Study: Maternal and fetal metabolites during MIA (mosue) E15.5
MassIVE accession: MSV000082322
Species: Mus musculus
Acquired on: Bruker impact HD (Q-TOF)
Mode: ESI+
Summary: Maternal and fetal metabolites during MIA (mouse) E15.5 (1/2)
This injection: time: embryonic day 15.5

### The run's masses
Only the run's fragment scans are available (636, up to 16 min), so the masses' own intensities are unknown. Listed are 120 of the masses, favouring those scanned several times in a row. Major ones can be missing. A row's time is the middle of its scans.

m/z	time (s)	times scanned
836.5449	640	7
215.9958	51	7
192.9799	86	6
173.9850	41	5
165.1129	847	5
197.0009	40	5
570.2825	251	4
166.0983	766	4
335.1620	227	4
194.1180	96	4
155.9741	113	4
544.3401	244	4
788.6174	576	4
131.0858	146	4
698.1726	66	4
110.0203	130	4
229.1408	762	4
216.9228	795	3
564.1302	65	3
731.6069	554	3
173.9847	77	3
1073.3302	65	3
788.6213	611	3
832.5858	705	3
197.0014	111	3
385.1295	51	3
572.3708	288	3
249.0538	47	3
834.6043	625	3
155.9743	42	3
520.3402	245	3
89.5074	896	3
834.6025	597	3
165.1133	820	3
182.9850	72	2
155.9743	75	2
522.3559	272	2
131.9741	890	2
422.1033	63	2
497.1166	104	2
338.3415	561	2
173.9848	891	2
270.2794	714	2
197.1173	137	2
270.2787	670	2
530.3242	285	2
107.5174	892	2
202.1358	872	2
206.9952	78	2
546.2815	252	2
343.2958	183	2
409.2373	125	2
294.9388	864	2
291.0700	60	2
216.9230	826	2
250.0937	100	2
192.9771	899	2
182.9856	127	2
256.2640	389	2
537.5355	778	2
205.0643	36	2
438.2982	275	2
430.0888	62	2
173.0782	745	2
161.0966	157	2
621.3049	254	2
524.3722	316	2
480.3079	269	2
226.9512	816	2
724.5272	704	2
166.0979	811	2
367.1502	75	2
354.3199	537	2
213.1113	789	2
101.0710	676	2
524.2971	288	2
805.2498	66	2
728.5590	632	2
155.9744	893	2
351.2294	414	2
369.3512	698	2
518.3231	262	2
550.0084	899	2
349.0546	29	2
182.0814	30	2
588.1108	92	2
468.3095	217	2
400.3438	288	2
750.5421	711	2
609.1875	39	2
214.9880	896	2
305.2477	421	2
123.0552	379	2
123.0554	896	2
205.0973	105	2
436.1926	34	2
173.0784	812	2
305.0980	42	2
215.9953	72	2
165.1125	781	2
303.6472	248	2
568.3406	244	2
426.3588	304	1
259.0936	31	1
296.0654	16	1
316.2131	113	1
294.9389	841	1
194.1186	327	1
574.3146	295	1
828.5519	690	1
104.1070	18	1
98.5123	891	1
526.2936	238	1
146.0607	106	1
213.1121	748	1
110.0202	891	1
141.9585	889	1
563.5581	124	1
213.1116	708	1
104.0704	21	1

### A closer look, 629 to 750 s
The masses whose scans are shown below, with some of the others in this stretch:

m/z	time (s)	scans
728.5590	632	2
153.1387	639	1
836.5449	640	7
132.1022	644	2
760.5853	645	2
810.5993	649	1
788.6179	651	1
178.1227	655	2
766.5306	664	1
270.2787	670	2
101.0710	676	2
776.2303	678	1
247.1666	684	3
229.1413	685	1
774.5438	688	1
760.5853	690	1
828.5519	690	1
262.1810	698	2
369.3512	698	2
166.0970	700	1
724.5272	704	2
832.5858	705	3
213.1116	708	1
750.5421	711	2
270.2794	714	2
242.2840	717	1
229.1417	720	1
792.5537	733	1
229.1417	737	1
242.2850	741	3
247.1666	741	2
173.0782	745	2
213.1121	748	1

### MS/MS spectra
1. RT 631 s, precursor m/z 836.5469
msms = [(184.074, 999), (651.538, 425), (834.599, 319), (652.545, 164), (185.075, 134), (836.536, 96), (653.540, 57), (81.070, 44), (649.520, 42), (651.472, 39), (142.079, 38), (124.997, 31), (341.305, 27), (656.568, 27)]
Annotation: PS 40:6, C46H78NO10P, [M+H]+; phosphatidylserine by its class-specific fragments.
Peaks:
- 836.536 = C46H79NO10P+ precursor
- 652.545 = C39H75NO4P+
- 81.070 = C6H9+

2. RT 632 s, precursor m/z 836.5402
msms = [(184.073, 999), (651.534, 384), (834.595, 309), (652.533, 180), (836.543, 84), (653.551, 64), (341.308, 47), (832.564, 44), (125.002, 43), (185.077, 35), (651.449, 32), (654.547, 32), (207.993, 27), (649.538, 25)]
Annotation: [M+H]+ of PS 40:6, C46H78NO10P (rule-based lipid annotation).
Peaks:
- 836.543 = C46H79NO10P+ precursor
- 653.551 = C43H73O4+

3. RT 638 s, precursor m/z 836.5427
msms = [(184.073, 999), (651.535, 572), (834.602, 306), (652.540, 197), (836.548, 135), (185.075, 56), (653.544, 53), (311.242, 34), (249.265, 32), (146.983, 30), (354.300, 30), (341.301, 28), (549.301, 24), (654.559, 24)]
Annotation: Likely formula C46H78NO10P ([M+H]+, ion C46H79NO10P+). Likely class: Glycerophospholipids.
Peaks:
- 836.548 = C46H79NO10P+ precursor
- 184.073 = C5H15NO4P+

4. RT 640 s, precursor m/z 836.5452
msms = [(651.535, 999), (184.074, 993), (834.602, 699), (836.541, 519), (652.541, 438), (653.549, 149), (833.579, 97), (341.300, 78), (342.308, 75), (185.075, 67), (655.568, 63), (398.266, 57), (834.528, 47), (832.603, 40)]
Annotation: Likely formula C46H78NO10P ([M+H]+, ion C46H79NO10P+). Likely class: Glycerophospholipids.
Peaks:
- 836.541 = C46H79NO10P+ precursor
- 655.568 = C43H75O4+
- 653.549 = C43H73O4+
- 398.266 = C18H41NO6P+
- 184.074 = C5H15NO4P+

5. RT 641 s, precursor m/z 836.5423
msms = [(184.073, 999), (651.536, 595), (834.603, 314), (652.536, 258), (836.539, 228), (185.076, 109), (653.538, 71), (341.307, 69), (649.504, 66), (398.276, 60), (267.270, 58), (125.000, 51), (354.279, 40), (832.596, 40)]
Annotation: Level 3: PS 40:6 | C46H78NO10P | [M+H]+.
Peaks:
- 836.539 = C46H79NO10P+ precursor
- 649.504 = C39H69O7+
- 341.307 = C21H41O3+

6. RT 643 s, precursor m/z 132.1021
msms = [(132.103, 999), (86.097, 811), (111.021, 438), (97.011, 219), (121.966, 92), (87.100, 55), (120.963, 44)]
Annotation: Likely formula C6H13NO2 ([M+H]+, ion C6H14NO2+). Likely class: Carboxylic acids and derivatives. This scan alone may not settle the call.
Peaks:
- 132.103 = C6H14NO2+ precursor
- 86.097 = C5H12N+
Structure candidates for C6H13NO2 [M+H]+, most likely first:
- Leucine, CC(C)CC(N)C(=O)O, p=0.38
- Isoleucine, CCC(C)C(N)C(=O)O, p=0.08
- other, p=0.54

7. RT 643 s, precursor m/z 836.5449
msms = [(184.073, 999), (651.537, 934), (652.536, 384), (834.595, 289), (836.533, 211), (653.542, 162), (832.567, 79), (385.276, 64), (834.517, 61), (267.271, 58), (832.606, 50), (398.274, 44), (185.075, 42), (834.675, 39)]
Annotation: Lipid: PS 40:6 (C46H78NO10P, [M+H]+).
Peaks:
- 385.276 = C25H37O3+

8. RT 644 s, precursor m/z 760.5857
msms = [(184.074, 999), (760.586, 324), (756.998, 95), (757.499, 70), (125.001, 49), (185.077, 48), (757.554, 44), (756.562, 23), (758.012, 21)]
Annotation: PC 34:1, C42H82NO8P, [M+H]+; phosphatidylcholine by its class-specific fragments. Only the total of carbons and double bonds is known.
Peaks:
- 760.586 = C42H83NO8P+ precursor
- 184.074 = C5H15NO4P+

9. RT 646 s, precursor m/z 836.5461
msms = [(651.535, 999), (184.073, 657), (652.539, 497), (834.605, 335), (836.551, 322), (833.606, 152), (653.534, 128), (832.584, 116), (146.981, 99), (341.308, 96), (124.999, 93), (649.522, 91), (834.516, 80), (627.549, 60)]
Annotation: Likely formula C46H78NO10P ([M+H]+, ion C46H79NO10P+). Likely class: Glycerophospholipids.
Peaks:
- 836.551 = C46H79NO10P+ precursor
- 653.534 = C39H73O7+
- 184.073 = C5H15NO4P+
- 124.999 = C2H6O4P+

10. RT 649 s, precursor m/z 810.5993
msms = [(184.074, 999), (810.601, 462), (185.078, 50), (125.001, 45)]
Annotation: phosphatidylcholine; PC 38:4; C46H84NO8P; [M+H]+. Sum composition; the individual chains are not resolved.
Peaks:
- 184.074 = C5H15NO4P+
- 125.001 = C2H6O4P+

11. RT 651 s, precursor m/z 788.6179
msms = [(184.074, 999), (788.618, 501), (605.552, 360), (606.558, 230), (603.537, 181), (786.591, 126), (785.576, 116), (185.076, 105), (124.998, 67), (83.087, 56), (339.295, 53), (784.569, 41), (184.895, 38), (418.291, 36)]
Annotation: Level 3: PC 36:1 | C44H86NO8P | [M+H]+.
Peaks:
- 788.618 = C44H87NO8P+ precursor
- 605.552 = C39H73O4+
- 603.537 = C39H71O4+
- 184.074 = C5H15NO4P+

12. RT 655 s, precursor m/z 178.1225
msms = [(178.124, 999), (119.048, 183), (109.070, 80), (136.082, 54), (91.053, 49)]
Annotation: Composition C11H16NO+; not identified further.
Peaks:
- 178.124 = C11H16NO+ precursor
- 119.048 = C8H7O+

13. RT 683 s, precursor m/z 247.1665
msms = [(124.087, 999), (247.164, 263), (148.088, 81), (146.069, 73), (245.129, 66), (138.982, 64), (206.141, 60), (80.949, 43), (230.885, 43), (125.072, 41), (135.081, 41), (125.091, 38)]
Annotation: Tentative composition C12H19N6+. This scan alone may not settle the call.
Peaks:
- 247.164 = C12H19N6+ precursor
- 206.141 = C10H16N5+
- 148.088 = C8H10N3+
- 124.087 = C6H10N3+

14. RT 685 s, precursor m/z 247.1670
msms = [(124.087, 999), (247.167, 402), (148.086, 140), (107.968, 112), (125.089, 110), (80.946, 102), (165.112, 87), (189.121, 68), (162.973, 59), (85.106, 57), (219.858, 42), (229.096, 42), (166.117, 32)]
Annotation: Tentative composition C12H19N6+. This scan alone may not settle the call.
Peaks:
- 247.167 = C12H19N6+ precursor
- 124.087 = C6H10N3+

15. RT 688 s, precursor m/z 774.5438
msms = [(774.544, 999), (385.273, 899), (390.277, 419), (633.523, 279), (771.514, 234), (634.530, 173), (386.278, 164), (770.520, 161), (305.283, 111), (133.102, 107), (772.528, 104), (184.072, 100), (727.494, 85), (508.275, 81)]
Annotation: Composition C45H77NO7P+; not identified further. Likely class: Glycerophospholipids.
Peaks:
- 774.544 = C45H77NO7P+ precursor
- 305.283 = C21H37O+
- 184.072 = C5H15NO4P+
- 133.102 = C10H13+

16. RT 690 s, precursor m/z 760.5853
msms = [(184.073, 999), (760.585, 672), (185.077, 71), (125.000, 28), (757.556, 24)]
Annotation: phosphatidylcholine; PC 34:1; C42H82NO8P; [M+H]+.
Peaks:
- 760.585 = C42H83NO8P+ precursor
- 184.073 = C5H15NO4P+

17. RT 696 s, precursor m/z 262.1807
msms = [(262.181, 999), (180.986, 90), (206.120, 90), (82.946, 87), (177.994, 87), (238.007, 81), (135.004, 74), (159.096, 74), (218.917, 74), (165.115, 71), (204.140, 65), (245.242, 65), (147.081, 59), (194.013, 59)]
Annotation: Tentative composition C16H24NO2+. This scan alone may not settle the call.

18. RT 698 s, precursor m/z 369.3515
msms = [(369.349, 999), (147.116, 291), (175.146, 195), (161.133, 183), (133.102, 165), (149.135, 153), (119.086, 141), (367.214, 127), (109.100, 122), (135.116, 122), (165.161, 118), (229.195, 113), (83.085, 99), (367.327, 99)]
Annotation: Composition C27H45+; not identified further.

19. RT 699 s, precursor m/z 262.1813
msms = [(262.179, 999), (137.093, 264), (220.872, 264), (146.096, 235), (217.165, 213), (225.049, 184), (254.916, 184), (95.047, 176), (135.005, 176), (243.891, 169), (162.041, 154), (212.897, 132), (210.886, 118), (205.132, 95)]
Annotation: Tentative composition C16H24NO2+. This scan alone may not settle the call.

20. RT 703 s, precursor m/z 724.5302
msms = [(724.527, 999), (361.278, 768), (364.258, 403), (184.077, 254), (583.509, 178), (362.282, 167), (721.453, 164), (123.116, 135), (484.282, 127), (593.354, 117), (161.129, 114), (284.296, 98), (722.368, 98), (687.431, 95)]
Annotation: Tentative composition C41H75NO7P+.

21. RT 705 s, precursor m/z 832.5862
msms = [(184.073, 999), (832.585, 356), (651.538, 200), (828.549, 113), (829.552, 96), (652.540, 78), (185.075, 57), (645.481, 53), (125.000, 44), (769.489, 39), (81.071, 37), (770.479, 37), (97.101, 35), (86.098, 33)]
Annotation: Likely the lipid PC 40:7 (C48H82NO8P, [M+H]+).
Peaks:
- 832.585 = C48H83NO8P+ precursor
- 651.538 = C43H71O4+
- 184.073 = C5H15NO4P+
- 125.000 = C2H6O4P+

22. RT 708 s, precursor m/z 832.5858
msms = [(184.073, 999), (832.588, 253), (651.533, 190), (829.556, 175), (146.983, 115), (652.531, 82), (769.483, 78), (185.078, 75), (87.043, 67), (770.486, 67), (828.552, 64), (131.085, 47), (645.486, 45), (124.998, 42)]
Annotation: Likely formula C48H82NO8P ([M+H]+, ion C48H83NO8P+). Likely class: Glycerophospholipids.
Peaks:
- 832.588 = C48H83NO8P+ precursor
- 645.486 = C36H70O7P+
- 184.073 = C5H15NO4P+
- 146.983 = C4H4O4P+
- 131.085 = C10H11+

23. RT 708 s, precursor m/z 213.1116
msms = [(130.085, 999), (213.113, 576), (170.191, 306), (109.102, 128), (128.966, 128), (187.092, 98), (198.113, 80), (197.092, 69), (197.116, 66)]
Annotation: By mass alone: 109.102 C8H13+.

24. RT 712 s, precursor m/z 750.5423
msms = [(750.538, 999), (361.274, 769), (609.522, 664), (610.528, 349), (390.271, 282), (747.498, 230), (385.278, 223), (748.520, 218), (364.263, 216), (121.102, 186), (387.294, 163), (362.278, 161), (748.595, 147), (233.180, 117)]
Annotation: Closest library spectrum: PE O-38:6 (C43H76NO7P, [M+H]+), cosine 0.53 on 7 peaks; too weak to name it. Neutral losses: C2H8NO4P to 609.522. By mass alone: 121.102 C9H13+.

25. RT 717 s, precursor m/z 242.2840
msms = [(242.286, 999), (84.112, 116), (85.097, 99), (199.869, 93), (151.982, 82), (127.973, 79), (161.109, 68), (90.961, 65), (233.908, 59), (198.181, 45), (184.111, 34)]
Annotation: Tentative composition C16H36N+.

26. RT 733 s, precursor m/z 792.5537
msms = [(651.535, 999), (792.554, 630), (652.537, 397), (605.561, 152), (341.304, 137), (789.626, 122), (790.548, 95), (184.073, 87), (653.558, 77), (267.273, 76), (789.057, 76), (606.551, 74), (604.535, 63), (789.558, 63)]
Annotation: Composition C45H79NO8P+; not identified further.
Peaks:
- 792.554 = C45H79NO8P+ precursor
- 651.535 = C43H71O4+
- 341.304 = C21H41O3+
- 184.073 = C5H15NO4P+

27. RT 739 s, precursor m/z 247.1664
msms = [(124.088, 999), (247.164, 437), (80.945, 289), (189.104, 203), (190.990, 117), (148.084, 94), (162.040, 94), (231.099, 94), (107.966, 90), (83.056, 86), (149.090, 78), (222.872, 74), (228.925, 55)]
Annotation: Tentative composition C12H19N6+.
Peaks:
- 247.164 = C12H19N6+ precursor
- 124.088 = C6H10N3+

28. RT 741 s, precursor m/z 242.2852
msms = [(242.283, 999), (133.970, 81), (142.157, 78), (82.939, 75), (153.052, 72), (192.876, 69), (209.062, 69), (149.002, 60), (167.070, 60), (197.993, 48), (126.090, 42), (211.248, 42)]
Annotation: Tentative composition C16H36N+. This scan alone may not settle the call.

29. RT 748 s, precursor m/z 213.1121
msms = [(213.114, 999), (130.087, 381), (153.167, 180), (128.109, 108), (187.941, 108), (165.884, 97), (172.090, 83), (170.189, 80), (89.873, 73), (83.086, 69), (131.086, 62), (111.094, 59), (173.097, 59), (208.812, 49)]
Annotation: By mass alone: 83.086 C6H11+.

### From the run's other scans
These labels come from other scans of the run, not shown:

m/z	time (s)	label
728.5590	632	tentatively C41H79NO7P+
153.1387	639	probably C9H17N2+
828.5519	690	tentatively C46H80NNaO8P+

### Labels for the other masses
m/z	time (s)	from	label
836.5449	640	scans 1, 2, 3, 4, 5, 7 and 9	PS 40:6, C46H78NO10P [M+H]+
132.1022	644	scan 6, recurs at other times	probably C6H13NO2 [M+H]+ (perhaps background, or a peak's tail)
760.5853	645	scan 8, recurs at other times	PC 34:1, C42H82NO8P [M+H]+ (perhaps background, or a peak's tail)
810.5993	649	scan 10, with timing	PC 38:4, C46H84NO8P [M+H]+, though it may just be [M+Na]+ of the molecule that gives 788.6179 (PC 36:1)
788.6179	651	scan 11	PC 36:1, C44H86NO8P [M+H]+
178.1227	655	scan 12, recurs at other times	C11H16NO+ (perhaps background, or a peak's tail)
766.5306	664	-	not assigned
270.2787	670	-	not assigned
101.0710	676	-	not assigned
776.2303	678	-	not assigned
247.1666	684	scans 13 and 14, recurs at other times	tentatively C12H19N6+ (perhaps background, or a peak's tail)
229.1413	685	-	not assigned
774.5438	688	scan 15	C45H77NO7P+
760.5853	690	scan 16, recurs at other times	PC 34:1, C42H82NO8P [M+H]+ (perhaps background, or a peak's tail)
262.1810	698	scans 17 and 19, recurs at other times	tentatively C16H24NO2+ (perhaps background, or a peak's tail)
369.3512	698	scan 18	probably C27H45+
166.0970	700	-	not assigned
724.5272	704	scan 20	tentatively C41H75NO7P+
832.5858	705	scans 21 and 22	likely PC 40:7, C48H82NO8P [M+H]+
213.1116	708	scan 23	not assigned
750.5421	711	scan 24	not assigned
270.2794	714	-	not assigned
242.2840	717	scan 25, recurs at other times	tentatively C16H36N+ (perhaps background, or a peak's tail)
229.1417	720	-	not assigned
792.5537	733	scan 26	C45H79NO8P+
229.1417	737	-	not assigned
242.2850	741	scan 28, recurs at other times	tentatively C16H36N+ (perhaps background, or a peak's tail)
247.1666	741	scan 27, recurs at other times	tentatively C12H19N6+ (perhaps background, or a peak's tail)
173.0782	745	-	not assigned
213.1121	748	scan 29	not assigned